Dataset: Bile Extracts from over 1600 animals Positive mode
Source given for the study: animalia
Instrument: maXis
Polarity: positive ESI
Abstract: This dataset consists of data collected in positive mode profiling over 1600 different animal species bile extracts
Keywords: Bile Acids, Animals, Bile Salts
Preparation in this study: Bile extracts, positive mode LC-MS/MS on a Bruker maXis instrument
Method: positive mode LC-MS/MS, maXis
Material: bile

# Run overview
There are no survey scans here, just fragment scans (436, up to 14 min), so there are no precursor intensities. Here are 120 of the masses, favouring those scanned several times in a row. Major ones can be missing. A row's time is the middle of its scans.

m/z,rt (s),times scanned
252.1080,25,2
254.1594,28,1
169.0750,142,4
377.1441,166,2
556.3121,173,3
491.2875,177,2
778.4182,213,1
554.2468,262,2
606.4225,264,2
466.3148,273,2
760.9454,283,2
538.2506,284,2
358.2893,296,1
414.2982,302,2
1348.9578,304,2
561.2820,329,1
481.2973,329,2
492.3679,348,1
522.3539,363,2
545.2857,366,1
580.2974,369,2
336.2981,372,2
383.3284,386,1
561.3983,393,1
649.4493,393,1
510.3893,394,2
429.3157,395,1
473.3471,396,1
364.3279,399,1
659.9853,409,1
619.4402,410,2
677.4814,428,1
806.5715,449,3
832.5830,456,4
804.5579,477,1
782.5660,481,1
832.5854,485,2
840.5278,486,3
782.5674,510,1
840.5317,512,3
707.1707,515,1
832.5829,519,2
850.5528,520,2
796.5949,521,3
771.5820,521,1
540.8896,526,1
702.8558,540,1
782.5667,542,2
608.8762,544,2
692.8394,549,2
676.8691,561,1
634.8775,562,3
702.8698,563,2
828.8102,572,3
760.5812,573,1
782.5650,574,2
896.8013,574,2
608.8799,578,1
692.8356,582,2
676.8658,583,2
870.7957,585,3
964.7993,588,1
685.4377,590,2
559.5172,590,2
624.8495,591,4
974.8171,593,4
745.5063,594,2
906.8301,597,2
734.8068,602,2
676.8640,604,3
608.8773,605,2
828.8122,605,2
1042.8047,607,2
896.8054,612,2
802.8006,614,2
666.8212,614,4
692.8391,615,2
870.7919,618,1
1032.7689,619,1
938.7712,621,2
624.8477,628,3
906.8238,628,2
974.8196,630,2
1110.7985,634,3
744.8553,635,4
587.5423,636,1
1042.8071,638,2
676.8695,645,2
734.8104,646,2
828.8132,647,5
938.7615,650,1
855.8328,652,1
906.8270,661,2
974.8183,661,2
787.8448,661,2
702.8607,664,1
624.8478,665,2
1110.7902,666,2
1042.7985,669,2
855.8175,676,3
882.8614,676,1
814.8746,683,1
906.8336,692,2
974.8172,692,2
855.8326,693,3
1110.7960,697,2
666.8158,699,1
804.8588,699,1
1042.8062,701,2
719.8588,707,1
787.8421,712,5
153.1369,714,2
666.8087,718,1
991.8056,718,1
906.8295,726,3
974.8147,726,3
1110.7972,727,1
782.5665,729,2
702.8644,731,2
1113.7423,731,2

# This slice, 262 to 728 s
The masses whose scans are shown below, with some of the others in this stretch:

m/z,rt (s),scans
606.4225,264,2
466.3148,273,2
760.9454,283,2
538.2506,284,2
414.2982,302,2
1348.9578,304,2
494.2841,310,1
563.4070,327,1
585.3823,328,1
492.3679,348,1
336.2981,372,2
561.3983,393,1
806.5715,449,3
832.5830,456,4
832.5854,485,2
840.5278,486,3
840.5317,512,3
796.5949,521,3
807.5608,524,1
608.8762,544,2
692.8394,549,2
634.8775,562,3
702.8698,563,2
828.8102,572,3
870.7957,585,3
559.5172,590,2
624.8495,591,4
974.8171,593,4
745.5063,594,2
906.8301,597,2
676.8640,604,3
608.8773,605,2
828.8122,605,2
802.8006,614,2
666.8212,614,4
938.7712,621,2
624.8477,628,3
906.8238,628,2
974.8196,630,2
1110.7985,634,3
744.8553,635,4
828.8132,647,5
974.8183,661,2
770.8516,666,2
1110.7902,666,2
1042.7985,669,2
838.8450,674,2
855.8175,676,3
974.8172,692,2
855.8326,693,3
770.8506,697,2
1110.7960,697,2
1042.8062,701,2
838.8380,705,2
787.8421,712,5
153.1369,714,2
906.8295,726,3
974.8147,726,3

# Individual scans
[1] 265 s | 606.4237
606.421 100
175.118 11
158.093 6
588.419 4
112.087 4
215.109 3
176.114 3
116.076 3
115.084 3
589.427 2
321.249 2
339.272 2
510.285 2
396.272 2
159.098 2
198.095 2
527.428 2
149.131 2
Best ion formula, uncertain: C32H56N5O6+.
Annotated peaks: 606.421: C32H56N5O6+ precursor; 396.272: C22H38NO5+; 339.272: C18H35N4O2+; 321.249: C14H33N4O4+; 176.114: C5H14N5O2+; 175.118: C6H15N4O2+; 158.093: C6H12N3O2+; 149.131: C11H17+; 112.087: C5H10N3+
Structure candidates for C32H55N5O6 [M+H]+, most likely first: CC(CCC(=O)NCC(=O)NC(CCCNC(=N)N)C(=O)O)C1CCC2C3CCC4CC(O)CCC4(C)C3CC(O)C12C (in silico) (10%); not listed (90%)

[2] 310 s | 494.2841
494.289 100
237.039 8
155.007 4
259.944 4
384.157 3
Best ion formula, uncertain: C23H45NO8P+. This scan alone may not settle the call.

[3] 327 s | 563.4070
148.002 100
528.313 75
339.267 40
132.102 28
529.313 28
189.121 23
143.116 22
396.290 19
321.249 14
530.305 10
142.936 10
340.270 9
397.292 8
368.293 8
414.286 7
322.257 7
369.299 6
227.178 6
Ion C32H55N2O6+, likely [M+H]+ of C32H54N2O6; structure open. Likely class: Steroids and steroid derivatives. This scan alone may not settle the call.
Annotated peaks: 369.299: C22H41O4+ (C10H14N2O2 lost); 368.293: C25H38NO+ (C7H17NO5 lost); 339.267: C24H35O+; 322.257: C16H36NO5+; 227.178: C17H23+; 143.116: C7H15N2O+; 132.102: C6H14NO2+

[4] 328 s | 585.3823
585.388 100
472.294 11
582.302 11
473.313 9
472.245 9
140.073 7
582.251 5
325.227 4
Ion formula C32H54N2NaO6+; adduct and structure open. This scan alone may not settle the call.

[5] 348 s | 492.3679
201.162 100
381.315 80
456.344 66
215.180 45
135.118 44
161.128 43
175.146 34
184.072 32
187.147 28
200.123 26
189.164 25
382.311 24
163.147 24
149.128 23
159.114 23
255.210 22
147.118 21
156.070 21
Precursor loses 2 H2O to 456.344. By mass alone: 135.118 C10H15+. No confident formula. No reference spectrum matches.

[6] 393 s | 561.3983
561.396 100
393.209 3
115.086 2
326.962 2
[M+Na]+ of C28H58O9; probably Octaethylene glycol monododecyl ether, CCCCCCCCCCCCOCCOCCOCCOCCOCCOCCOCCOCCO or a near isomer.

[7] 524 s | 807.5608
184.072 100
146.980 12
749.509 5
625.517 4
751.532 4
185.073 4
Best ion formula, uncertain: C45H80N2O8P+. This scan alone may not settle the call.
Annotated peaks: 749.509: C43H74O8P+ (C2H6N2 lost); 184.072: C5H15NO4P+

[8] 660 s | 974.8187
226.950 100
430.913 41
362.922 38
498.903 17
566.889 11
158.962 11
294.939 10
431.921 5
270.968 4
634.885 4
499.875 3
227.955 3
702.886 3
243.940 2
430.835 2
Likely salt cluster ion.

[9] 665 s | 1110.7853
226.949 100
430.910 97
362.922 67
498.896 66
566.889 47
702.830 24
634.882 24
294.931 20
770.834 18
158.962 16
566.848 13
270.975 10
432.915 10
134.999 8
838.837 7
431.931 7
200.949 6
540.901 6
Likely salt cluster ion.

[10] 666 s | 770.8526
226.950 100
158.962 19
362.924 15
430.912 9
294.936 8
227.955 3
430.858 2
Likely salt cluster ion. This scan alone may not settle the call.

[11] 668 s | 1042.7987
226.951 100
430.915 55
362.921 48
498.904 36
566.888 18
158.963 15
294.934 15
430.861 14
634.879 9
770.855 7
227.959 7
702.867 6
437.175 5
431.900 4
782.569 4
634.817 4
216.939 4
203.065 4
Likely salt cluster ion.

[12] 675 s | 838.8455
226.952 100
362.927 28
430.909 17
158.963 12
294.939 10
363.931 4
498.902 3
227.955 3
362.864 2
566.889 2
Likely salt cluster ion: C12H8O20F6Na11+.

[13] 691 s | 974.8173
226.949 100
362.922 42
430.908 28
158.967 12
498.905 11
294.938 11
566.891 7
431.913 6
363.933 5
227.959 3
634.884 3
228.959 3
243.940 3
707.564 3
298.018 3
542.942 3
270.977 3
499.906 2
Best ion formula, uncertain: C63H108NO6+. This scan alone may not settle the call. Much of the strong signal is not assigned to this ion.

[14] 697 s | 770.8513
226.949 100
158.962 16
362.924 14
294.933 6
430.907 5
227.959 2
Likely salt cluster ion. This scan alone may not settle the call.

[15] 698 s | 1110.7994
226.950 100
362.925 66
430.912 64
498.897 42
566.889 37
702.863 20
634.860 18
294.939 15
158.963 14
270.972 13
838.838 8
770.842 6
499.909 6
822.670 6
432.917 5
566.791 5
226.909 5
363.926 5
Likely salt cluster ion: C16H12O28F6Na15+.

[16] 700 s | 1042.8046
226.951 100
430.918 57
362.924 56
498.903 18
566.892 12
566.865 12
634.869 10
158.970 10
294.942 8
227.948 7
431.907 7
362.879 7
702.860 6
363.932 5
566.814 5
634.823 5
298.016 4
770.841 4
Likely salt cluster ion.

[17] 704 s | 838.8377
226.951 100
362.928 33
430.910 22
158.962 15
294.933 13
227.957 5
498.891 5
Likely salt cluster ion.

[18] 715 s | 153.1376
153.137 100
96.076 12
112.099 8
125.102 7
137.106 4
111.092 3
Ion formula C9H17N2+; adduct and structure open. This scan alone may not settle the call.

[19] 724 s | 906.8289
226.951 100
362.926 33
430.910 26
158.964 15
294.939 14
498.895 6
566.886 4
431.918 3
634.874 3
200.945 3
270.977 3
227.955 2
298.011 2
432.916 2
Likely salt cluster ion.

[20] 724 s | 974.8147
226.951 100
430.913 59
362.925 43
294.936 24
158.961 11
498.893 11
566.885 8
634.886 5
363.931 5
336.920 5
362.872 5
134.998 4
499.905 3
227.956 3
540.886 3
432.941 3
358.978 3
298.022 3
Likely salt cluster ion.

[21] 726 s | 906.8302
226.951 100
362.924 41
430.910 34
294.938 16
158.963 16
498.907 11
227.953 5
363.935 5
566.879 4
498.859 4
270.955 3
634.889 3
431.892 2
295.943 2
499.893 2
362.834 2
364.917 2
Likely salt cluster ion.

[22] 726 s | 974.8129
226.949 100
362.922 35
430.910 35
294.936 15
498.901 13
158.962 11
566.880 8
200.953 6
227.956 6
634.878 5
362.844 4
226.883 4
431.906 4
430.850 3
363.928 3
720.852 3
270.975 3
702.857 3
Likely salt cluster ion.

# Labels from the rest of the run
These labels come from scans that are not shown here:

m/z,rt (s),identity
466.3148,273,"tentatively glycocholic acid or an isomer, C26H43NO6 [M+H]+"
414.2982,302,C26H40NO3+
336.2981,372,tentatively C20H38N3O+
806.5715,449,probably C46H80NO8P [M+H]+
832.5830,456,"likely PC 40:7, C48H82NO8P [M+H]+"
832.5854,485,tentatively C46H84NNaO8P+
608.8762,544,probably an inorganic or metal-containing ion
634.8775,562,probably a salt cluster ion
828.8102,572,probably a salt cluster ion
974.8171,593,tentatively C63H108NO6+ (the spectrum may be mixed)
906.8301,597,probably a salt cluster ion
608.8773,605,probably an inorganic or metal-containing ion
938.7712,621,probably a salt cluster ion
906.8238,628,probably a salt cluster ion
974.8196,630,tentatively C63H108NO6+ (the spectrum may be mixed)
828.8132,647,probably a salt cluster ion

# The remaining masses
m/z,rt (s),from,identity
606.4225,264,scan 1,tentatively C32H56N5O6+
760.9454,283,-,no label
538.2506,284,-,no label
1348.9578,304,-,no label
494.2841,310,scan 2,tentatively C23H45NO8P+
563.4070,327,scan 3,probably C32H54N2O6 [M+H]+
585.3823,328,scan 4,probably C32H54N2NaO6+
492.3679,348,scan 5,no label
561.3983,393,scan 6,"likely Octaethylene glycol monododecyl ether or an isomer, C28H58O9 [M+Na]+, usually a lab contaminant"
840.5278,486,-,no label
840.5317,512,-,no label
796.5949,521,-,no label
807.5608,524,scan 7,tentatively C45H80N2O8P+
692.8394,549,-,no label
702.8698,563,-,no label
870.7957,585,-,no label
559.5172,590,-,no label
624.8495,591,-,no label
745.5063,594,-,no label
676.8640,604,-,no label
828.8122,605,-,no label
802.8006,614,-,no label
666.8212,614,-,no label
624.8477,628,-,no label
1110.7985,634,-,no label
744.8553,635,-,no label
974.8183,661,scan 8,probably a salt cluster ion
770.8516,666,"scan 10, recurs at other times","probably a salt cluster ion (perhaps background, or a peak's tail)"
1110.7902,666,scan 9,probably a salt cluster ion
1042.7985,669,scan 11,probably a salt cluster ion
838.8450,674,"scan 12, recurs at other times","probably a salt cluster ion (perhaps background, or a peak's tail)"
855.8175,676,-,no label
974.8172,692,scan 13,tentatively C63H108NO6+ (the spectrum may be mixed)
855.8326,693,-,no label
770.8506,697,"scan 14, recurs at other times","probably a salt cluster ion (perhaps background, or a peak's tail)"
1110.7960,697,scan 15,probably a salt cluster ion
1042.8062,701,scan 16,probably a salt cluster ion
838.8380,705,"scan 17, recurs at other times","probably a salt cluster ion (perhaps background, or a peak's tail)"
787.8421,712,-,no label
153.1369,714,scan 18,probably C9H17N2+
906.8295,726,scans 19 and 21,probably a salt cluster ion
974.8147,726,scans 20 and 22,probably a salt cluster ion